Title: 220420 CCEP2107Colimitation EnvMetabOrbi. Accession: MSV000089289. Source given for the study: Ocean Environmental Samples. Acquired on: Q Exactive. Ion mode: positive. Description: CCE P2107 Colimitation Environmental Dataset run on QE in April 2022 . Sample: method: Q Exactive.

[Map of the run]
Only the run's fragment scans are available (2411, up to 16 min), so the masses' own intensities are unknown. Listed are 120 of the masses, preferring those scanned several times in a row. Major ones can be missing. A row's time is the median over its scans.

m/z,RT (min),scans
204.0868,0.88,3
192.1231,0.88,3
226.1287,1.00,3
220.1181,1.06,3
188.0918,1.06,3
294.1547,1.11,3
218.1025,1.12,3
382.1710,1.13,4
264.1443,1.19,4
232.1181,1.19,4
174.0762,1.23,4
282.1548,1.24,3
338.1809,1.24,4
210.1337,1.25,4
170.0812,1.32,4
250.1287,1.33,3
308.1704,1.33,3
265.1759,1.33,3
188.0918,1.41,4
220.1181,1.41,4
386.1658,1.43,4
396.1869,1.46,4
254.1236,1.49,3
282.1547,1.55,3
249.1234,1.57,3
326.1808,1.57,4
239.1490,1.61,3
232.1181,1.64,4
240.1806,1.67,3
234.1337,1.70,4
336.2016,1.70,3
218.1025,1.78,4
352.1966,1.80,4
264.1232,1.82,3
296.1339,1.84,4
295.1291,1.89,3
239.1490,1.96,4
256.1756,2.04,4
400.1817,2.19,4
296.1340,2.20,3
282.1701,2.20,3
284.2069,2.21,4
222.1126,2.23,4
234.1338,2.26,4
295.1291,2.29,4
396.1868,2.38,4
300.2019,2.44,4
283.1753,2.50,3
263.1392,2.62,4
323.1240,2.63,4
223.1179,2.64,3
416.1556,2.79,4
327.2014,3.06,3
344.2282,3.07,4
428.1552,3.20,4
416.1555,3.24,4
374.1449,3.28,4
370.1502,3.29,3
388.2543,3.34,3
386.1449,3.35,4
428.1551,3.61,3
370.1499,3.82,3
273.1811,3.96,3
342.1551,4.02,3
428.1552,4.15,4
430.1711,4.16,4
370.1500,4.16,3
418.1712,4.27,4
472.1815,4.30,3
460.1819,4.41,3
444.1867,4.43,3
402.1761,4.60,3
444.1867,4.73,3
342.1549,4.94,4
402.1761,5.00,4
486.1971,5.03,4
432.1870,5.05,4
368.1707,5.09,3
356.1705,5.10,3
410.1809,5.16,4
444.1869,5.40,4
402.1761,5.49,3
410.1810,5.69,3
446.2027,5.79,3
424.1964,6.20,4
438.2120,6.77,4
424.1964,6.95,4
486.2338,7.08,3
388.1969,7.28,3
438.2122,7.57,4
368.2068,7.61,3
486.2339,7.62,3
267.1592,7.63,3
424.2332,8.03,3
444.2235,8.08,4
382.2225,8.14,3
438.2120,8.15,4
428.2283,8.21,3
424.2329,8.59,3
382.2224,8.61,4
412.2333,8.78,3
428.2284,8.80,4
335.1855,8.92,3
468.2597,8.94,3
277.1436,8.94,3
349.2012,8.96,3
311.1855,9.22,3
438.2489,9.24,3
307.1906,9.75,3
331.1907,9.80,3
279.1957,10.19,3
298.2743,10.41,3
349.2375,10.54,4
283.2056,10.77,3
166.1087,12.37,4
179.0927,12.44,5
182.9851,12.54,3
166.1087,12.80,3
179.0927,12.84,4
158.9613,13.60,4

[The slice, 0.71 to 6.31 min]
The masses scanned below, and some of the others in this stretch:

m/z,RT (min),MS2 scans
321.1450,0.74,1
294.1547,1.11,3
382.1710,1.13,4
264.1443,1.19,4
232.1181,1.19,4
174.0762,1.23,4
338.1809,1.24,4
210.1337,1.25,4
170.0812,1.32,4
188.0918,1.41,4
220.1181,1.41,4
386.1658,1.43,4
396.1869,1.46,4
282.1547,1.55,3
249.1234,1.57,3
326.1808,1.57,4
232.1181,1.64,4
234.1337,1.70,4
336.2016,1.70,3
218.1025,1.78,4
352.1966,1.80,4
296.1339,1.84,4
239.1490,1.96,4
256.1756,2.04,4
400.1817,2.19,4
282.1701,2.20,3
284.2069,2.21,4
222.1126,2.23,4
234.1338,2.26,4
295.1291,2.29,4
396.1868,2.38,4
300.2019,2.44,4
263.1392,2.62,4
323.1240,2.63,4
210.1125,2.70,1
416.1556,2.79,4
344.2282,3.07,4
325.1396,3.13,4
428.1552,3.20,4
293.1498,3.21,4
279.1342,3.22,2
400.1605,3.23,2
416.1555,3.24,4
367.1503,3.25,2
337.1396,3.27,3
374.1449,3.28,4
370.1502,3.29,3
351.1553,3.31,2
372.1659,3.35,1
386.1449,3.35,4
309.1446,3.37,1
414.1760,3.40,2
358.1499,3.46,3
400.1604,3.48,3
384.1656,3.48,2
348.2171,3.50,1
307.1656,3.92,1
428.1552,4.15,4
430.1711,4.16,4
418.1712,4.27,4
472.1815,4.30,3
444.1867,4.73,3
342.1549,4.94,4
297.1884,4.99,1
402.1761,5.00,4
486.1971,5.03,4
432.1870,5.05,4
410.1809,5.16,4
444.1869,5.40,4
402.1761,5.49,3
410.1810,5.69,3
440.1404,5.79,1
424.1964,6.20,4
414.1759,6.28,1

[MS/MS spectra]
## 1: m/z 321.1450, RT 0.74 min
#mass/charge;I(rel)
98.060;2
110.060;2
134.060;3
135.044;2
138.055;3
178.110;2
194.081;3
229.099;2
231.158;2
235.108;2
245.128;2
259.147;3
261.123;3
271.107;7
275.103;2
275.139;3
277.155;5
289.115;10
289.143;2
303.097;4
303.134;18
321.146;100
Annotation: Likely formula C16H20N2O5 ([M+H]+, ion C16H21N2O5+). (p = 0.71).
Fragment ions: 321.146 = C16H21N2O5+ (precursor); 303.134 = C16H19N2O4+; 277.155 = C15H21N2O3+; 275.139 = C15H19N2O3+; 275.103 = C14H15N2O4+; 271.107 = C15H15N2O3+; 261.123 = C14H17N2O3+; 245.128 = C14H17N2O2+; 235.108 = C12H15N2O3+; 194.081 = C10H12NO3+; 178.110 = C10H14N2O+•; 138.055 = C7H8NO2+; 135.044 = C8H7O2+; 134.060 = C8H8NO+; 110.060 = C6H8NO+; 98.060 = C5H8NO+

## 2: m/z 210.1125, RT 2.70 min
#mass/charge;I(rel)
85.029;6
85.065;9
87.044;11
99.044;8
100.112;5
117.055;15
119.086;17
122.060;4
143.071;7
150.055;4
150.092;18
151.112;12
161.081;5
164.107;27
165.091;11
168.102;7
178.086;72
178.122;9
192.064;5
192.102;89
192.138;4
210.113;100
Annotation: Likely formula C11H15NO3 ([M+H]+, ion C11H16NO3+). This scan alone may not settle the call. (p = 0.78).
Fragment ions: 210.113 = C11H16NO3+ (precursor); 192.102 = C11H14NO2+; 178.086 = C10H12NO2+; 168.102 = C9H14NO2+; 165.091 = C10H13O2+; 164.107 = C10H14NO+; 151.112 = C10H15O+; 150.092 = C9H12NO+; 150.055 = C8H8NO2+; 143.071 = C7H11O3+; 122.060 = C7H8NO+; 119.086 = C9H11+; 117.055 = C5H9O3+; 99.044 = C5H7O2+; 87.044 = C4H7O2+; 85.065 = C5H9O+; 85.029 = C4H5O2+

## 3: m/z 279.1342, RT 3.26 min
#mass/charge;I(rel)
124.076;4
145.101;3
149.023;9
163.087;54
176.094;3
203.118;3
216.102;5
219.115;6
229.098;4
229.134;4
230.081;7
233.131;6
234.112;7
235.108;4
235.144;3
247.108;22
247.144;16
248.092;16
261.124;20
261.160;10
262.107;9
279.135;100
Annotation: Composition C14H19N2O4+; not identified further. (p = 0.95).
Fragment ions: 279.135 = C14H19N2O4+ (precursor); 262.107 = C14H16NO4+; 261.124 = C14H17N2O3+; 248.092 = C13H14NO4+; 247.108 = C13H15N2O3+; 235.144 = C13H19N2O2+; 235.108 = C12H15N2O3+; 234.112 = C13H16NO3+; 230.081 = C13H12NO3+; 229.098 = C13H13N2O2+; 216.102 = C13H14NO2+; 203.118 = C12H15N2O+; 163.087 = C9H11N2O+; 149.023 = C8H5O3+; 145.101 = C11H13+; 124.076 = C7H10NO+

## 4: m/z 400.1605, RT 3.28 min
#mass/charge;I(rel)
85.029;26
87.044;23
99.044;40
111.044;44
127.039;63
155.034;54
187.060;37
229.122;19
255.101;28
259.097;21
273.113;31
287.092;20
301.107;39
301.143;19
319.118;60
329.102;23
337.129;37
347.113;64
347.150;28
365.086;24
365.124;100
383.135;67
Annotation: Likely formula C18H22O9 ([M+NH4]+, ion C18H26NO9+). (p = 0.99).
Fragment ions: 383.135 = C18H23O9+; 365.124 = C18H21O8+; 347.113 = C18H19O7+; 337.129 = C17H21O7+; 329.102 = C18H17O6+; 319.118 = C17H19O6+; 301.107 = C17H17O5+; 287.092 = C16H15O5+; 273.113 = C16H17O4+; 259.097 = C15H15O4+; 229.122 = C15H17O2+; 187.060 = C8H11O5+; 155.034 = C7H7O4+; 127.039 = C6H7O3+; 111.044 = C6H7O2+; 99.044 = C5H7O2+; 87.044 = C4H7O2+; 85.029 = C4H5O2+

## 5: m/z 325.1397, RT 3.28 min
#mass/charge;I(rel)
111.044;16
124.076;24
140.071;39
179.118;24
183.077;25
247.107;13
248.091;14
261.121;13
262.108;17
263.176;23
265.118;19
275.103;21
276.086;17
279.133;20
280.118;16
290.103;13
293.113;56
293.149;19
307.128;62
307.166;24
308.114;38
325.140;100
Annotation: Composition C15H21N2O6+; not identified further. (p = 0.99).
Fragment ions: 325.140 = C15H21N2O6+ (precursor); 308.114 = C15H18NO6+; 307.128 = C15H19N2O5+; 293.113 = C14H17N2O5+; 290.103 = C15H16NO5+; 280.118 = C14H18NO5+; 279.133 = C14H19N2O4+; 276.086 = C14H14NO5+; 275.103 = C14H15N2O4+; 265.118 = C13H17N2O4+; 262.108 = C14H16NO4+; 248.091 = C13H14NO4+; 247.107 = C13H15N2O3+; 183.077 = C8H11N2O3+; 179.118 = C10H15N2O+; 140.071 = C7H10NO2+; 124.076 = C7H10NO+; 111.044 = C6H7O2+

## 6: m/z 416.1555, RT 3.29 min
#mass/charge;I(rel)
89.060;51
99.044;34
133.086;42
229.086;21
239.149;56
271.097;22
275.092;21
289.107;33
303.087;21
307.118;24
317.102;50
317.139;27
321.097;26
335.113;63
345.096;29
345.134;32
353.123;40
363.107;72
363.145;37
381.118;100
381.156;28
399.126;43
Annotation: Likely formula C18H22O10 ([M+NH4]+, ion C18H26NO10+). (p = 0.99).
Fragment ions: 381.118 = C18H21O9+; 363.107 = C18H19O8+; 353.123 = C17H21O8+; 345.096 = C18H17O7+; 335.113 = C17H19O7+; 321.097 = C16H17O7+; 317.102 = C17H17O6+; 307.118 = C16H19O6+; 303.087 = C16H15O6+; 289.107 = C16H17O5+; 275.092 = C15H15O5+; 271.097 = C16H15O4+; 133.086 = C6H13O3+; 99.044 = C5H7O2+; 89.060 = C4H9O2+

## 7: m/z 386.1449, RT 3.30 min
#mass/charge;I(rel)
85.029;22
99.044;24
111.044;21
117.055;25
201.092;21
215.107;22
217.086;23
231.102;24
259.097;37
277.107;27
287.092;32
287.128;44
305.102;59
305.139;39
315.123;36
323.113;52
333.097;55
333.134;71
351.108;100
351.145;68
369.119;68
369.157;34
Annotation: Likely formula C17H20O9 ([M+NH4]+, ion C17H24NO9+). (p = 0.94).
Fragment ions: 369.119 = C17H21O9+; 351.108 = C17H19O8+; 333.097 = C17H17O7+; 323.113 = C16H19O7+; 305.102 = C16H17O6+; 287.092 = C16H15O5+; 277.107 = C15H17O5+; 259.097 = C15H15O4+; 231.102 = C14H15O3+; 217.086 = C13H13O3+; 215.107 = C14H15O2+; 201.092 = C13H13O2+; 117.055 = C5H9O3+; 111.044 = C6H7O2+; 99.044 = C5H7O2+; 85.029 = C4H5O2+

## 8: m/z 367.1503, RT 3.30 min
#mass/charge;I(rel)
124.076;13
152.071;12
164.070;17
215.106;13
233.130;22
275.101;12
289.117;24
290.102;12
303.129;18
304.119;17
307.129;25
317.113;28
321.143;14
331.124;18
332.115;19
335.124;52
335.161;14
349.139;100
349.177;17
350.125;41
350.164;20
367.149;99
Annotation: Composition C17H23N2O7+; not identified further. (p = 0.97).
Fragment ions: 367.149 = C17H23N2O7+ (precursor); 349.139 = C17H21N2O6+; 335.124 = C16H19N2O6+; 317.113 = C16H17N2O5+; 307.129 = C15H19N2O5+; 304.119 = C16H18NO5+; 290.102 = C15H16NO5+; 275.101 = C11H17NO7+•; 164.070 = C9H10NO2+; 152.071 = C8H10NO2+; 124.076 = C7H10NO+

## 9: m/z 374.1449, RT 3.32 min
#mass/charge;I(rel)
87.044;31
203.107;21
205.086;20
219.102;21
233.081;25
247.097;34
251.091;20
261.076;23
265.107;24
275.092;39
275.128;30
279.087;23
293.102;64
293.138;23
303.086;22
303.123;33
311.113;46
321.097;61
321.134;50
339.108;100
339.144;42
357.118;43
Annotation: Likely formula C16H20O9 ([M+NH4]+, ion C16H24NO9+). (p = 0.99).
Fragment ions: 357.118 = C16H21O9+; 339.108 = C16H19O8+; 321.097 = C16H17O7+; 311.113 = C15H19O7+; 303.086 = C16H15O6+; 293.102 = C15H17O6+; 279.087 = C14H15O6+; 275.092 = C15H15O5+; 265.107 = C14H17O5+; 261.076 = C14H13O5+; 251.091 = C13H15O5+; 247.097 = C14H15O4+; 233.081 = C13H13O4+; 219.102 = C13H15O3+; 205.086 = C12H13O3+; 203.107 = C13H15O2+; 87.044 = C4H7O2+

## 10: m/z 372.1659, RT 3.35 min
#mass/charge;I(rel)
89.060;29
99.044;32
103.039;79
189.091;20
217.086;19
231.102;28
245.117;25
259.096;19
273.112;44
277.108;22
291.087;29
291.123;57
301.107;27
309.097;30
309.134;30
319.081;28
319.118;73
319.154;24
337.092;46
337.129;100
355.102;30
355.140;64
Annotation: Likely formula C17H22O8 ([M+NH4]+, ion C17H26NO8+). (p = 0.99).
Fragment ions: 355.140 = C17H23O8+; 337.129 = C17H21O7+; 319.118 = C17H19O6+; 309.134 = C16H21O6+; 309.097 = C15H17O7+; 301.107 = C17H17O5+; 291.123 = C16H19O5+; 291.087 = C15H15O6+; 277.108 = C15H17O5+; 273.112 = C16H17O4+; 259.096 = C15H15O4+; 245.117 = C15H17O3+; 231.102 = C14H15O3+; 189.091 = C12H13O2+; 103.039 = C4H7O3+; 99.044 = C5H7O2+; 89.060 = C4H9O2+

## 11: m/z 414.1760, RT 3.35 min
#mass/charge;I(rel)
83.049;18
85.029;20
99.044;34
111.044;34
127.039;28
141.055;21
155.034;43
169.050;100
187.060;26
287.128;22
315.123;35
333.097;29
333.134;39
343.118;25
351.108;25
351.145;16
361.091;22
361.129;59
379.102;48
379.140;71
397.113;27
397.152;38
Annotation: Likely formula C19H24O9 ([M+NH4]+, ion C19H28NO9+). (p = 1.00).
Fragment ions: 379.140 = C19H23O8+; 361.129 = C19H21O7+; 351.145 = C18H23O7+; 351.108 = C17H19O8+; 343.118 = C19H19O6+; 333.134 = C18H21O6+; 333.097 = C17H17O7+; 315.123 = C18H19O5+; 287.128 = C17H19O4+; 187.060 = C8H11O5+; 169.050 = C8H9O4+; 155.034 = C7H7O4+; 141.055 = C7H9O3+; 127.039 = C6H7O3+; 111.044 = C6H7O2+; 99.044 = C5H7O2+; 85.029 = C4H5O2+; 83.049 = C5H7O+

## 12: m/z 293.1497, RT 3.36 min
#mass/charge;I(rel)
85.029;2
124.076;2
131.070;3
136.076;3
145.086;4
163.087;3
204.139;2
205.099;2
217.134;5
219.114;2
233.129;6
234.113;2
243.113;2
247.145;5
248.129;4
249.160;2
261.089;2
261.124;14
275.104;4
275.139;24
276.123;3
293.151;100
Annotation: Composition C15H21N2O4+; not identified further. (p = 1.00).
Fragment ions: 293.151 = C15H21N2O4+ (precursor); 276.123 = C15H18NO4+; 275.139 = C15H19N2O3+; 261.124 = C14H17N2O3+; 249.160 = C14H21N2O2+; 248.129 = C14H18NO3+; 247.145 = C14H19N2O2+; 243.113 = C14H15N2O2+; 234.113 = C13H16NO3+; 233.129 = C13H17N2O2+; 217.134 = C13H17N2O+; 204.139 = C13H18NO+; 163.087 = C9H11N2O+; 145.086 = C7H13O3+; 136.076 = C8H10NO+; 131.070 = C6H11O3+; 124.076 = C7H10NO+; 85.029 = C4H5O2+

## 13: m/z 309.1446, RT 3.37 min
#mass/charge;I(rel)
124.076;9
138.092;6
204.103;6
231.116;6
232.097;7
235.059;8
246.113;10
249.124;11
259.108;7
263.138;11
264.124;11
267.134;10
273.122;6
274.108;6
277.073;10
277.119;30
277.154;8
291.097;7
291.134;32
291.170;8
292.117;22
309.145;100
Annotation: Composition C15H21N2O5+; not identified further. (p = 0.99).
Fragment ions: 309.145 = C15H21N2O5+ (precursor); 291.134 = C15H19N2O4+; 277.119 = C14H17N2O4+; 274.108 = C15H16NO4+; 267.134 = C13H19N2O4+; 264.124 = C14H18NO4+; 263.138 = C14H19N2O3+; 259.108 = C14H15N2O3+; 249.124 = C13H17N2O3+; 246.113 = C14H16NO3+; 232.097 = C13H14NO3+; 204.103 = C12H14NO2+; 138.092 = C8H12NO+; 124.076 = C7H10NO+

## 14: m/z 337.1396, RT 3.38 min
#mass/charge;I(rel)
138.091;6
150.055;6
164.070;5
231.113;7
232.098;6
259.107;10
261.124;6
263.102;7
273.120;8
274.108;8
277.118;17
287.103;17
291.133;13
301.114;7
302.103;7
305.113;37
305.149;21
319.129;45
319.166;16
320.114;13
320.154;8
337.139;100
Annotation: Best ion formula, uncertain: C16H21N2O6+. (p = 0.81).
Fragment ions: 337.139 = C16H21N2O6+ (precursor); 320.114 = C16H18NO6+; 319.129 = C16H19N2O5+; 305.113 = C15H17N2O5+; 302.103 = C16H16NO5+; 291.133 = C15H19N2O4+; 287.103 = C15H15N2O4+; 277.118 = C14H17N2O4+; 274.108 = C15H16NO4+; 273.120 = C12H19NO6+•; 263.102 = C13H15N2O4+; 261.124 = C14H17N2O3+; 259.107 = C14H15N2O3+; 231.113 = C13H15N2O2+; 164.070 = C9H10NO2+; 150.055 = C8H8NO2+; 138.091 = C8H12NO+

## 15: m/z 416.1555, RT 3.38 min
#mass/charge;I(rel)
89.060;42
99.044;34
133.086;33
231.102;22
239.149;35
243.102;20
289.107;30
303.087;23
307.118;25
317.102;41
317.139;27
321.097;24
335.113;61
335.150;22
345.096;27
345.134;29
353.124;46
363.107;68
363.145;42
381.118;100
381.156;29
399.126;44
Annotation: Likely formula C18H22O10 ([M+NH4]+, ion C18H26NO10+). (p = 0.97).
Fragment ions: 381.118 = C18H21O9+; 363.107 = C18H19O8+; 353.124 = C17H21O8+; 345.096 = C18H17O7+; 335.113 = C17H19O7+; 321.097 = C16H17O7+; 317.102 = C17H17O6+; 307.118 = C16H19O6+; 303.087 = C16H15O6+; 289.107 = C16H17O5+; 243.102 = C15H15O3+; 231.102 = C14H15O3+; 133.086 = C6H13O3+; 99.044 = C5H7O2+; 89.060 = C4H9O2+

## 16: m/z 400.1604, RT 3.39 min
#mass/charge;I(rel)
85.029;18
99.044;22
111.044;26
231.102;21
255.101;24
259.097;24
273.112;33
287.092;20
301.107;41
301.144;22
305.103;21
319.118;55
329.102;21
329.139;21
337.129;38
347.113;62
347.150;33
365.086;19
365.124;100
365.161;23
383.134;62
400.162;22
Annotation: Composition C18H26NO9+; not identified further. (p = 1.00).
Fragment ions: 400.162 = C18H26NO9+ (precursor); 383.134 = C18H23O9+; 365.124 = C18H21O8+; 347.113 = C18H19O7+; 337.129 = C17H21O7+; 329.102 = C18H17O6+; 319.118 = C17H19O6+; 305.103 = C16H17O6+; 301.107 = C17H17O5+; 287.092 = C16H15O5+; 273.112 = C16H17O4+; 259.097 = C15H15O4+; 255.101 = C16H15O3+; 231.102 = C14H15O3+; 111.044 = C6H7O2+; 99.044 = C5H7O2+; 85.029 = C4H5O2+

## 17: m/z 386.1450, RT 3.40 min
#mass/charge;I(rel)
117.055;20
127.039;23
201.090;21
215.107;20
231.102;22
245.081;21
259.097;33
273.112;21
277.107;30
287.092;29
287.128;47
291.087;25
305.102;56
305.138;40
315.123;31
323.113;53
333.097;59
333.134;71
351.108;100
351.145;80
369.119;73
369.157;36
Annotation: Likely formula C17H20O9 ([M+NH4]+, ion C17H24NO9+). (p = 0.92).
Fragment ions: 369.119 = C17H21O9+; 351.108 = C17H19O8+; 333.097 = C17H17O7+; 323.113 = C16H19O7+; 305.102 = C16H17O6+; 291.087 = C15H15O6+; 287.092 = C16H15O5+; 277.107 = C15H17O5+; 273.112 = C16H17O4+; 259.097 = C15H15O4+; 245.081 = C14H13O4+; 231.102 = C14H15O3+; 215.107 = C14H15O2+; 201.090 = C13H13O2+; 127.039 = C6H7O3+; 117.055 = C5H9O3+

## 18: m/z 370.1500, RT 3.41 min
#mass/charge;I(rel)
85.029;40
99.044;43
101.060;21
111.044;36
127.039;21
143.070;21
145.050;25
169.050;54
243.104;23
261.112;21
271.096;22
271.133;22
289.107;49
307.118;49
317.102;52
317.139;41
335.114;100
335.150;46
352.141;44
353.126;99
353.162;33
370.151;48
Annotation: Composition C17H24NO8+; not identified further. (p = 0.99).
Fragment ions: 370.151 = C17H24NO8+ (precursor); 352.141 = C17H22NO7+; 335.114 = C17H19O7+; 317.102 = C17H17O6+; 307.118 = C16H19O6+; 289.107 = C16H17O5+; 271.096 = C16H15O4+; 261.112 = C15H17O4+; 169.050 = C8H9O4+; 145.050 = C6H9O4+; 143.070 = C7H11O3+; 127.039 = C6H7O3+; 111.044 = C6H7O2+; 101.060 = C5H9O2+; 99.044 = C5H7O2+; 85.029 = C4H5O2+

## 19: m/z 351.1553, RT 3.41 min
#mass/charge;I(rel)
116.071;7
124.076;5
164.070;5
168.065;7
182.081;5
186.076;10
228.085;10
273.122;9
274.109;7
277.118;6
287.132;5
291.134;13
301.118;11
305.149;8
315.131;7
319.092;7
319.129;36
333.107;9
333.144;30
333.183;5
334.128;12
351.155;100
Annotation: Best ion formula, uncertain: C17H23N2O6+. (p = 0.90).
Fragment ions: 351.155 = C17H23N2O6+ (precursor); 334.128 = C17H20NO6+; 333.144 = C17H21N2O5+; 319.129 = C16H19N2O5+; 305.149 = C16H21N2O4+; 301.118 = C16H17N2O4+; 291.134 = C15H19N2O4+; 277.118 = C14H17N2O4+; 274.109 = C15H16NO4+; 186.076 = C8H12NO4+; 182.081 = C9H12NO3+; 168.065 = C8H10NO3+; 164.070 = C9H10NO2+; 124.076 = C7H10NO+; 116.071 = C5H10NO2+

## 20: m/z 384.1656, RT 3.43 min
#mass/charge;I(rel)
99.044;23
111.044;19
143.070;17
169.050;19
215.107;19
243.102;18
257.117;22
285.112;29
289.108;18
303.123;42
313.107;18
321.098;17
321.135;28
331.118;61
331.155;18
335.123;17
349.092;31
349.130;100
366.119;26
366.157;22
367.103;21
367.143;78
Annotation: Likely formula C18H22O8 ([M+NH4]+, ion C18H26NO8+). (p = 0.96).
Fragment ions: 349.130 = C18H21O7+; 331.118 = C18H19O6+; 321.098 = C16H17O7+; 313.107 = C18H17O5+; 303.123 = C17H19O5+; 289.108 = C16H17O5+; 285.112 = C17H17O4+; 257.117 = C16H17O3+; 243.102 = C15H15O3+; 215.107 = C14H15O2+; 169.050 = C8H9O4+; 143.070 = C7H11O3+; 111.044 = C6H7O2+; 99.044 = C5H7O2+

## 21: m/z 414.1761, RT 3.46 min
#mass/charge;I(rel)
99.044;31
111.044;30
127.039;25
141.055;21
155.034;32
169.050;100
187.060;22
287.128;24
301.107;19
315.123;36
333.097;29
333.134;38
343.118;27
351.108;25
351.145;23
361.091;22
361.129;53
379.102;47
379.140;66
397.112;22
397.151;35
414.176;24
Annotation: Likely formula C19H24O9 ([M+NH4]+, ion C19H28NO9+). (p = 1.00).
Fragment ions: 414.176 = C19H28NO9+ (precursor); 397.151 = C19H25O9+; 379.140 = C19H23O8+; 361.129 = C19H21O7+; 351.145 = C18H23O7+; 351.108 = C17H19O8+; 343.118 = C19H19O6+; 333.134 = C18H21O6+; 333.097 = C17H17O7+; 315.123 = C18H19O5+; 301.107 = C17H17O5+; 287.128 = C17H19O4+; 187.060 = C8H11O5+; 169.050 = C8H9O4+; 155.034 = C7H7O4+; 141.055 = C7H9O3+; 127.039 = C6H7O3+; 111.044 = C6H7O2+; 99.044 = C5H7O2+

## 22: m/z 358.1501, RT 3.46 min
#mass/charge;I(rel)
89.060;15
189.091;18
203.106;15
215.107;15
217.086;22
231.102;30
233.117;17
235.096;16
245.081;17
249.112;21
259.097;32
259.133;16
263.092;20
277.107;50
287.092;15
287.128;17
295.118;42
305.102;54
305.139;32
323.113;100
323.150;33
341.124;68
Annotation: Composition C16H24NO8+; not identified further. (p = 1.00).
Fragment ions: 341.124 = C16H21O8+; 323.113 = C16H19O7+; 305.102 = C16H17O6+; 295.118 = C15H19O6+; 287.092 = C16H15O5+; 277.107 = C15H17O5+; 263.092 = C14H15O5+; 259.097 = C15H15O4+; 249.112 = C14H17O4+; 245.081 = C14H13O4+; 235.096 = C13H15O4+; 233.117 = C14H17O3+; 231.102 = C14H15O3+; 217.086 = C13H13O3+; 215.107 = C14H15O2+; 203.106 = C13H15O2+; 189.091 = C12H13O2+; 89.060 = C4H9O2+

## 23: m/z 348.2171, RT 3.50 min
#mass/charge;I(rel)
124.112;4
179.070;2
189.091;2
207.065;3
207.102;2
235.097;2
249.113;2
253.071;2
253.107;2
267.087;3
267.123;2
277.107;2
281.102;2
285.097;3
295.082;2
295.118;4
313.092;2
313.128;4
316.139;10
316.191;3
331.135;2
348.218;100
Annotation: Best ion formula, uncertain: C20H30NO4+.

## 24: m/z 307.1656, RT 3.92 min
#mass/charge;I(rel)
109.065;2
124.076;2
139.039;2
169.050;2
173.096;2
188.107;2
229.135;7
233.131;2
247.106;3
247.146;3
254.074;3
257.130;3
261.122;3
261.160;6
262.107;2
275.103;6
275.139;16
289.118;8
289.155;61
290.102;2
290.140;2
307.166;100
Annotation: Likely formula C16H22N2O4 ([M+H]+, ion C16H23N2O4+). (p = 0.74).
Fragment ions: 307.166 = C16H23N2O4+ (precursor); 289.155 = C16H21N2O3+; 275.139 = C15H19N2O3+; 261.160 = C15H21N2O2+

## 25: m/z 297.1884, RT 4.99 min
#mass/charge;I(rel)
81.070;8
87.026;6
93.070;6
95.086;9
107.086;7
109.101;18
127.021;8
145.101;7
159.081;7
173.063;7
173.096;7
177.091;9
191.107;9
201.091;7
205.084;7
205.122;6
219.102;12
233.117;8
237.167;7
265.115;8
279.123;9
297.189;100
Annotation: Neutral losses: C2H4O2 to 237.167. Fragments with one fitting formula: 109.101 C8H13+, 107.086 C8H11+, 95.086 C7H11+, 93.070 C7H9+, 81.070 C6H9+. No formula scored well. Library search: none.

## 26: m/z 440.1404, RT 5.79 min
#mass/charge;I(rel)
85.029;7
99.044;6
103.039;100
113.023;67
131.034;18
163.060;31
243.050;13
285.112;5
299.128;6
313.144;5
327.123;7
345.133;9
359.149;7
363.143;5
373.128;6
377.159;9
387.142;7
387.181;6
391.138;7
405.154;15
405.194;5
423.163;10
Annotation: Likely formula C16H22O13 ([M+NH4]+, ion C16H26NO13+). (p = 0.89).
Fragment ions: 243.050 = C10H11O7+; 163.060 = C6H11O5+; 131.034 = C5H7O4+; 113.023 = C5H5O3+; 103.039 = C4H7O3+; 99.044 = C5H7O2+; 85.029 = C4H5O2+

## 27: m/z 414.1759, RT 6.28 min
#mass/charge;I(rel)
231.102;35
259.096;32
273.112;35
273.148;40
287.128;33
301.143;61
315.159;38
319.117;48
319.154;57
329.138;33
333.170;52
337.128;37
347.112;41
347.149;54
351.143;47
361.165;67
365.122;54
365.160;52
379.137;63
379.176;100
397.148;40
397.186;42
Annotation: Composition C19H28NO9+; not identified further. (p = 1.00).
Fragment ions: 397.148 = C19H25O9+; 365.122 = C18H21O8+; 351.143 = C18H23O7+; 347.112 = C18H19O7+; 337.128 = C17H21O7+; 319.154 = C18H23O5+; 319.117 = C17H19O6+; 301.143 = C18H21O4+; 287.128 = C17H19O4+; 273.148 = C17H21O3+; 273.112 = C16H17O4+; 231.102 = C14H15O3+

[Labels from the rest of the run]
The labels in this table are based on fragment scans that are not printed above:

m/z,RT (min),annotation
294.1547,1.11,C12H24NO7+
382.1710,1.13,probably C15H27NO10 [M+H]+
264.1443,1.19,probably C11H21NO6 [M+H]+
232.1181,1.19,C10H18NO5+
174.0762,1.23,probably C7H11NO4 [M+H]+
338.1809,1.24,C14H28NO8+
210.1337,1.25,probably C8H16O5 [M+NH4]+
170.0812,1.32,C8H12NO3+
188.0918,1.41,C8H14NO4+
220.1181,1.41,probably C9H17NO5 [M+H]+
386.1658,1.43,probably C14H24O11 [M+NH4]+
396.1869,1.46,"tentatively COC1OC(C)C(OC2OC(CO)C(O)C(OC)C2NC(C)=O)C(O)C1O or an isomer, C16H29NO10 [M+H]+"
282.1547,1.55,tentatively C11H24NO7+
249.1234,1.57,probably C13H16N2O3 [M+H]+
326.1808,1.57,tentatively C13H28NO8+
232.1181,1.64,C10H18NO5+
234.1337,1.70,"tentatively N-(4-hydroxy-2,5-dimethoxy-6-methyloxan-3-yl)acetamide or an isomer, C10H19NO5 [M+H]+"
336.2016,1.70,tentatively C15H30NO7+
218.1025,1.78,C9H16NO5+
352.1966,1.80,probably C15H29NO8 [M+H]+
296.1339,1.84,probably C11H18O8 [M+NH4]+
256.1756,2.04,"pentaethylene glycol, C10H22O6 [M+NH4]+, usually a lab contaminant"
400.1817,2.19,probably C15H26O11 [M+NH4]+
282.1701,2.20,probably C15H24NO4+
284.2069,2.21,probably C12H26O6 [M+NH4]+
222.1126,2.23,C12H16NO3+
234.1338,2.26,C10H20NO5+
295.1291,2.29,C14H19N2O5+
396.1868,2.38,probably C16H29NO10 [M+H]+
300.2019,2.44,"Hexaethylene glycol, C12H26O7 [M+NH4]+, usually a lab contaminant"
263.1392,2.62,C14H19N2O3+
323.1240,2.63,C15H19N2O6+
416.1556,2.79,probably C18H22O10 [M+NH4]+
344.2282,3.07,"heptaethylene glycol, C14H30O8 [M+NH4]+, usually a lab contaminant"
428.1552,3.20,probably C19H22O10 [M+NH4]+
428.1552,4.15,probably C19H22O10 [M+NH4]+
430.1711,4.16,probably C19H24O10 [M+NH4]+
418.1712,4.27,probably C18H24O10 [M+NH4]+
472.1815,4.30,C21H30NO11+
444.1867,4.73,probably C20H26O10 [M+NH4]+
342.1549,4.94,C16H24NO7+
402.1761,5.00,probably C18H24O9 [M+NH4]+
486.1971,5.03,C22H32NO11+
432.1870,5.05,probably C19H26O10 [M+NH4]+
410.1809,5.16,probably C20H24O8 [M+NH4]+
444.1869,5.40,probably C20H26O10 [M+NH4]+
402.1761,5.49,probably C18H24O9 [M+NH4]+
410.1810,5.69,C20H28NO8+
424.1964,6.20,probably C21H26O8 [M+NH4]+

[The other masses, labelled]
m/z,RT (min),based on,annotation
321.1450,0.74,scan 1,probably C16H20N2O5 [M+H]+
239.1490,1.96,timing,"probably [M+H]+ of the molecule that gives 256.1756 (pentaethylene glycol), usually a lab contaminant"
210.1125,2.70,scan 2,probably C11H15NO3 [M+H]+
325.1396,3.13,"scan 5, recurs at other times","C15H21N2O6+ (perhaps background, or a peak's tail)"
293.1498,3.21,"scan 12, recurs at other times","C15H21N2O4+ (perhaps background, or a peak's tail)"
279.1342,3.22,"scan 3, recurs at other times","C14H19N2O4+ (perhaps background, or a peak's tail)"
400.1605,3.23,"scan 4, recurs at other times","probably C18H22O9 [M+NH4]+ (perhaps background, or a peak's tail)"
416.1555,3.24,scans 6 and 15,probably C18H22O10 [M+NH4]+
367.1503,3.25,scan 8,C17H23N2O7+
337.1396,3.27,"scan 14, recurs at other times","tentatively C16H21N2O6+ (perhaps background, or a peak's tail)"
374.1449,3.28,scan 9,probably C16H20O9 [M+NH4]+
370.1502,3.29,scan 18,C17H24NO8+
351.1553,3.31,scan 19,tentatively C17H23N2O6+
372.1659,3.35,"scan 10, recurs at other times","probably C17H22O8 [M+NH4]+ (perhaps background, or a peak's tail)"
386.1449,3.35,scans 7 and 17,probably C17H20O9 [M+NH4]+
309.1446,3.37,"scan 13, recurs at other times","C15H21N2O5+ (perhaps background, or a peak's tail)"
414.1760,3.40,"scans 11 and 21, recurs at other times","probably C19H24O9 [M+NH4]+ (perhaps background, or a peak's tail)"
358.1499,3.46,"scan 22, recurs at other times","C16H24NO8+ (perhaps background, or a peak's tail)"
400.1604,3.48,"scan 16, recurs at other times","C18H26NO9+ (perhaps background, or a peak's tail)"
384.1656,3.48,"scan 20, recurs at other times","probably C18H22O8 [M+NH4]+ (perhaps background, or a peak's tail)"
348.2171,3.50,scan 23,tentatively C20H30NO4+
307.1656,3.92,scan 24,probably C16H22N2O4 [M+H]+
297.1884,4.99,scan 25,not assigned
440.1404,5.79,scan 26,probably C16H22O13 [M+NH4]+
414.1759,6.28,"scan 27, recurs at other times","C19H28NO9+ (perhaps background, or a peak's tail)"

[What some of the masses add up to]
- At 2.04 min, 2 masses probably come from one molecule, pentaethylene glycol (C10H22O6), usually a lab contaminant: 256.1756 [M+NH4]+ and 239.1490 [M+H]+.